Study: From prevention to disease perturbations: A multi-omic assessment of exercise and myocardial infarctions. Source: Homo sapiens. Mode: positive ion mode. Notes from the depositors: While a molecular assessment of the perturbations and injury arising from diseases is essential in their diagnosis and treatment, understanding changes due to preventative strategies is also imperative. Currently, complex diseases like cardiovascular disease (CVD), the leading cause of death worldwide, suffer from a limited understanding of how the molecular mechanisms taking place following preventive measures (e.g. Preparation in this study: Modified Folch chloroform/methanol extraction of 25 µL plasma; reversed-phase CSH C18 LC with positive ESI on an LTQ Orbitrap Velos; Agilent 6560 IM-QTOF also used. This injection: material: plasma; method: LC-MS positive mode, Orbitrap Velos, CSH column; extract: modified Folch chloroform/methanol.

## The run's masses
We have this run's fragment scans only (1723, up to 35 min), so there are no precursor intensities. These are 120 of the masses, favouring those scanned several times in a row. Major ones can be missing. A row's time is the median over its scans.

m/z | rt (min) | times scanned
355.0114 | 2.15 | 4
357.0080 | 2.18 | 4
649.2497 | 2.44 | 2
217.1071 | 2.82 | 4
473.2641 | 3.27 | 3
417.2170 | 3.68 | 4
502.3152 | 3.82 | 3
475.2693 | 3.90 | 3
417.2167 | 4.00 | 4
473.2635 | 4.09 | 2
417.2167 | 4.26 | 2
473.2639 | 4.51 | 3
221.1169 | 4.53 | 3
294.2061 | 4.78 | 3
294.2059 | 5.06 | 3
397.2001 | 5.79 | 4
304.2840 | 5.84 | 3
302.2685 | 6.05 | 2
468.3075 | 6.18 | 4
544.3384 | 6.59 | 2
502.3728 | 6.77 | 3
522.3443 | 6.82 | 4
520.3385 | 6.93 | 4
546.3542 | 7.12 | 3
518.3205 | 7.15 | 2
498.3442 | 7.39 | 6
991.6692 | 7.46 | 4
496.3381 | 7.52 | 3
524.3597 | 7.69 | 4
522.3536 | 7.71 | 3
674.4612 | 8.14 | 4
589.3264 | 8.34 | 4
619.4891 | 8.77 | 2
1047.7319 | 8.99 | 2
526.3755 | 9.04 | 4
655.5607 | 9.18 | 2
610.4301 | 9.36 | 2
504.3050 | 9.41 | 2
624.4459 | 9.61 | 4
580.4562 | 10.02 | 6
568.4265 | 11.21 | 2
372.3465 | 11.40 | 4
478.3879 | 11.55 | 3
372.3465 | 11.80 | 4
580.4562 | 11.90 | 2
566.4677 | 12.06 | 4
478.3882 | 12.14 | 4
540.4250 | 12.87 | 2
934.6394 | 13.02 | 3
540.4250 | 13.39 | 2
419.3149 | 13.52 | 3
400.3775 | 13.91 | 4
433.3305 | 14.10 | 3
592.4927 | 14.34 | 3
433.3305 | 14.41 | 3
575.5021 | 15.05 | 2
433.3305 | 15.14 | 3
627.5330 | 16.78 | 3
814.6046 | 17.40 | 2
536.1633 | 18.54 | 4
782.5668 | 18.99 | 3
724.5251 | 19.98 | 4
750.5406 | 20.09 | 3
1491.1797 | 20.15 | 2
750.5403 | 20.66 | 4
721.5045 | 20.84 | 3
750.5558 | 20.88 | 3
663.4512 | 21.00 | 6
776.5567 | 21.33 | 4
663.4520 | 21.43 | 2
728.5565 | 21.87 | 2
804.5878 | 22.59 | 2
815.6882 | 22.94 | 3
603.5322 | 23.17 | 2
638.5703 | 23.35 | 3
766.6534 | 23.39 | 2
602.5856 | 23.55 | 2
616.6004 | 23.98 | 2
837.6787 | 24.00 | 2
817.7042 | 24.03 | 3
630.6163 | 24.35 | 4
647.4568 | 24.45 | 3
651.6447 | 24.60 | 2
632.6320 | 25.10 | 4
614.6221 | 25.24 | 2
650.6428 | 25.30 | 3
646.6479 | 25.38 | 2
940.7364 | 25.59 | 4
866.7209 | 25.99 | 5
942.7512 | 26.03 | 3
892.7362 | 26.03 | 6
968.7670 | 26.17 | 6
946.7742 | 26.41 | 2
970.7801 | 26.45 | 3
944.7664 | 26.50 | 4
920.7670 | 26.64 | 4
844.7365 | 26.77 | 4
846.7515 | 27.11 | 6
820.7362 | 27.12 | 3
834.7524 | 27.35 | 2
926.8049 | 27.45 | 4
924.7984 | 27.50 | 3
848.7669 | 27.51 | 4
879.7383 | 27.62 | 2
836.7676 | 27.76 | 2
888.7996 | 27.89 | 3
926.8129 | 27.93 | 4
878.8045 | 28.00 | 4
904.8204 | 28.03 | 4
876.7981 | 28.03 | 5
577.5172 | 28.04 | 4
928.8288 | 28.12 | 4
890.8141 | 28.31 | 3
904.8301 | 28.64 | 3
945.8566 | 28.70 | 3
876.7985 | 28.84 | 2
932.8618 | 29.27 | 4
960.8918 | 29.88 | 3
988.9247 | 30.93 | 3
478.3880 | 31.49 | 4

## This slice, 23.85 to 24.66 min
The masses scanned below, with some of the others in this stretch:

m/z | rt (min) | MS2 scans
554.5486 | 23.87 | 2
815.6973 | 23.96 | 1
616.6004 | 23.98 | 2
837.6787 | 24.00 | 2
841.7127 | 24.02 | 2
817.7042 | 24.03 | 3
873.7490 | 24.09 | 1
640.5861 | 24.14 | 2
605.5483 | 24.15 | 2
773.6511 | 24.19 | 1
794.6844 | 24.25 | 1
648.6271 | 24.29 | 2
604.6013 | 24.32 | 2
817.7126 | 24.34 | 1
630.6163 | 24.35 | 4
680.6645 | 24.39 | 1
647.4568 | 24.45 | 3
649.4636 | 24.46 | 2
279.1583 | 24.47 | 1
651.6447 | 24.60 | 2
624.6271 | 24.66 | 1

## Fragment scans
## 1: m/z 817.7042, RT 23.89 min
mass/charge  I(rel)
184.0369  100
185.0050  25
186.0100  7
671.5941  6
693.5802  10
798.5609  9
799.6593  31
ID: [M+H]+ of SM 42:1;O2, C47H95N2O6P. What was isolated is the M+2 isotope of that ion. (p = 0.90)

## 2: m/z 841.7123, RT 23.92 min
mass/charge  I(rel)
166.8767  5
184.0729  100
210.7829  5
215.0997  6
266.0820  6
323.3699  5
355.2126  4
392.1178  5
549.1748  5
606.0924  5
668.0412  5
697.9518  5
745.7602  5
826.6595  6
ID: sphingomyelin; SM 44:2;O2; C49H97N2O6P; [M+H]+. Only the total of carbons and double bonds is known.
Fragment ions: m/z 184.0729 C5H15NO4P+

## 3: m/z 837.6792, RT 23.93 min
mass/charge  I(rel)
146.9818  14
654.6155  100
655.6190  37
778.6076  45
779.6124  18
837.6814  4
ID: Ion C47H95N2NaO6P+, likely [M+Na]+ of C47H95N2O6P; structure open. (p = 0.99). Class: Sphingolipids.
Fragment ions: m/z 146.9818 C2H5NaO4P+ | m/z 778.6076 C44H86NNaO6P+ loss of C3H9N | m/z 837.6814 C47H95N2NaO6P+ (precursor)

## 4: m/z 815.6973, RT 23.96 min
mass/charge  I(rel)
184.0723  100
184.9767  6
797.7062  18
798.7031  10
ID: Elutes with scan 3, and the two masses fit one molecule, C47H95N2O6P, as [M+Na]+ there and [M+H]+ here. That would make the ion C47H96N2O6P+.
Fragment ions: m/z 184.0723 C5H15NO4P+

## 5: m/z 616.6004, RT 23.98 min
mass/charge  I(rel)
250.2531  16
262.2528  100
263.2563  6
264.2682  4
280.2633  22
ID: The ion is C41H78NO2+. (p = 0.99). Class: Fatty Acyls.
Fragment ions: m/z 250.2531 C17H32N+ | m/z 262.2528 C18H32N+ | m/z 264.2682 C18H34N+ | m/z 280.2633 C18H34NO+

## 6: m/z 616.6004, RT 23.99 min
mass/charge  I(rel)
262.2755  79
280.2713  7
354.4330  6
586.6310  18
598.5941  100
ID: Likely inorganic or metal-containing ion. (p = 0.80)

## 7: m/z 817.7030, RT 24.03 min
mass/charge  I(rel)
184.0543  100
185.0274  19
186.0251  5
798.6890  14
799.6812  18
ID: Ion formula probably C47H96N2O6P+. What was isolated is the M+2 isotope of that ion.

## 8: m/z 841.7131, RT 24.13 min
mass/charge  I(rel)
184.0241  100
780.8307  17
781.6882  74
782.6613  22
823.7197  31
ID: Ion formula probably C49H98N2O6P+. A better scan would help confirm this.

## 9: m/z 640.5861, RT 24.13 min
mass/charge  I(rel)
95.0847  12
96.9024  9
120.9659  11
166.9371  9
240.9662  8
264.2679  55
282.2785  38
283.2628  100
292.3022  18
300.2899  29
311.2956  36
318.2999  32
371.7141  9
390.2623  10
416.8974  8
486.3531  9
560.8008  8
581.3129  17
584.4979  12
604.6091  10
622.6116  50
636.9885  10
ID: Ion formula probably C39H78NO5+. A better scan would help confirm this. (p = 0.71).
Fragment ions: m/z 95.0847 C7H11+ | m/z 264.2679 C18H34N+ | m/z 282.2785 C18H36NO+ | m/z 283.2628 C18H35O2+ | m/z 300.2899 C18H38NO2+ | m/z 318.2999 C18H40NO3+

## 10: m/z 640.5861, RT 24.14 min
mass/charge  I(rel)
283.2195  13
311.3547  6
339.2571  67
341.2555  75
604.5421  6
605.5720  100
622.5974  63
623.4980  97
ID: Ion formula probably C39H78NO5+.

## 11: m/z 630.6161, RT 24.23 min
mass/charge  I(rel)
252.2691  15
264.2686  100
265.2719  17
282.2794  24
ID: The ion is C42H80NO2+. (p = 1.00). Class: Sphingolipids.
Fragment ions: m/z 252.2691 C17H34N+ | m/z 264.2686 C18H34N+ | m/z 282.2794 C18H36NO+

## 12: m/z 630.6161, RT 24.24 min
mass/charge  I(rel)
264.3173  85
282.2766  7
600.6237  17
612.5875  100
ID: The ion is C42H80NO2+. A better scan would help confirm this.

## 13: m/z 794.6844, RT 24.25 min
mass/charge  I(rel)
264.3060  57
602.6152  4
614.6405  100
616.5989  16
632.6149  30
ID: Ion formula probably C48H92NO7+. A better scan would help confirm this.

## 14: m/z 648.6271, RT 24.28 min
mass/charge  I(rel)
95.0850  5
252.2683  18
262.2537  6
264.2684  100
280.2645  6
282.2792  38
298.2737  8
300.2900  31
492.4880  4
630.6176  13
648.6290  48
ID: Fragments are those of a ceramide. Mass fits Cer 18:1;O2/24:1, C42H81NO3, as [M+H]+.
Fragment ions: m/z 95.0850 C7H11+ | m/z 252.2683 C17H34N+ | m/z 262.2537 C18H32N+ | m/z 264.2684 C18H34N+ | m/z 282.2792 C18H36NO+ | m/z 298.2737 C18H36NO2+ | m/z 300.2900 C18H38NO2+ | m/z 630.6176 C42H80NO2+ loss of H2O | m/z 648.6290 C42H82NO3+ (precursor)

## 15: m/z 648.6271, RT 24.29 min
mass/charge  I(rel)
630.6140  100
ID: Ion formula probably C42H82NO3+.

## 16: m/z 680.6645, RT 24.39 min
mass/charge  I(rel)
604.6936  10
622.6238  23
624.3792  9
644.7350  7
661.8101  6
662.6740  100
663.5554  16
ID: Likely inorganic or metal-containing ion. (p = 0.65)

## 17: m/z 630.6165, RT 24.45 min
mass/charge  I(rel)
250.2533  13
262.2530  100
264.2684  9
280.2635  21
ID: Comes out with scan 14, and the two masses fit one molecule, C42H81NO3, as [M+H]+ there and [M+H-H2O]+ here. The ion is then C42H80NO2+.
Fragment ions: m/z 250.2533 C17H32N+ | m/z 262.2530 C18H32N+ | m/z 264.2684 C18H34N+ | m/z 280.2635 C18H34NO+

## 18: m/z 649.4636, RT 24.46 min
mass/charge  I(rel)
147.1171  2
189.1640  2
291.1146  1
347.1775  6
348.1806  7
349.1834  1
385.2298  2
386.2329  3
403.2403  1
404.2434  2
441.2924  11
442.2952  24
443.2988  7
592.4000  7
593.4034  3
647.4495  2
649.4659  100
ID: Ion formula probably C42H64O3P+. What was isolated is the M+2 isotope of that ion.

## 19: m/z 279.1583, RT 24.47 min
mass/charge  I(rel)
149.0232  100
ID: Ion C16H23O4+, likely [M+H]+ of C16H22O4; structure open. (p = 0.81). Class: Benzene and substituted derivatives. A better scan would help confirm this.
Fragment ions: m/z 149.0232 C8H5O3+ loss of C8H18O
Structure candidates for C16H22O4 [M+H]+, most likely first: Dibutyl phthalate, CCCCOC(=O)c1ccccc1C(=O)OCCCC, p=25% | Diisobutyl phthalate, CC(C)COC(=O)c1ccccc1C(=O)OCC(C)C, p=7% | Octyl hydrogen phthalate, CCCCCCCCOC(=O)c1ccccc1C(=O)O, p=5% | something else, p=63%

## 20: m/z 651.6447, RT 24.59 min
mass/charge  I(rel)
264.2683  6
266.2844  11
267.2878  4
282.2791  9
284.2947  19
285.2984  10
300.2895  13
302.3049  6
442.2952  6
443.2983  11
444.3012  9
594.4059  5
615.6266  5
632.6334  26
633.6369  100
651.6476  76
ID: Ion formula probably C42H84NO3+. What was isolated is the M+1 isotope of that ion.

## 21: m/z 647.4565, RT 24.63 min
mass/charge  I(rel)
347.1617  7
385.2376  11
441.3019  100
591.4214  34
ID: The ion is C42H64O3P+. A better scan would help confirm this.

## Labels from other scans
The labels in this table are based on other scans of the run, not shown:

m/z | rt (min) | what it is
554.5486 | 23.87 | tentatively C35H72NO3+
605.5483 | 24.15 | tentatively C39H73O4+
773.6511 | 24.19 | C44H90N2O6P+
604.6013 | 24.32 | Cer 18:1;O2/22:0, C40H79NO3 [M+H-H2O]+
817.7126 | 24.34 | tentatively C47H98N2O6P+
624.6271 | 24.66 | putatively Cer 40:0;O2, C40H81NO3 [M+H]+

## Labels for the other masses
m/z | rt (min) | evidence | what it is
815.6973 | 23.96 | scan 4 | probably C47H95N2O6P [M+H]+
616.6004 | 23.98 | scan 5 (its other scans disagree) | C41H78NO2+
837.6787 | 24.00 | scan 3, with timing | probably [M+Na]+ of the molecule that gives 815.6973 (C47H95N2O6P)
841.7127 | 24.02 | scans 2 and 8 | SM 44:2;O2, C49H97N2O6P [M+H]+
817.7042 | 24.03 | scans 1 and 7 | perhaps an isotope peak of C47H96N2O6P+
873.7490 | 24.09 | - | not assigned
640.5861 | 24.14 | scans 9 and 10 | tentatively C39H78NO5+
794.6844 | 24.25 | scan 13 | tentatively C48H92NO7+
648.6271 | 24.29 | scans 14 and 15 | Cer 18:1;O2/24:1, C42H81NO3 [M+H]+
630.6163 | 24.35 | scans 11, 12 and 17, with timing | probably [M+H-H2O]+ of the molecule that gives 648.6271 (Cer 18:1;O2/24:1)
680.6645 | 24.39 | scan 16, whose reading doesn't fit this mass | not assigned
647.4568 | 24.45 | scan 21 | probably C42H64O3P+
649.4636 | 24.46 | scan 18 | perhaps an isotope peak of C42H64O3P+
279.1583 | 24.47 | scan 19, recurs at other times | probably C16H22O4 [M+H]+ (perhaps background, or a peak's tail)
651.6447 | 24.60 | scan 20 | perhaps an isotope peak of C42H84NO3+

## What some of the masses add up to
- At 23.96 min, 2 masses probably come from one molecule, C47H95N2O6P: 815.6973 [M+H]+ and 837.6787 [M+Na]+.
- At 24.29 min, 2 masses probably come from one molecule, Cer 18:1;O2/24:1 (C42H81NO3): 648.6271 [M+H]+ and 630.6163 [M+H-H2O]+.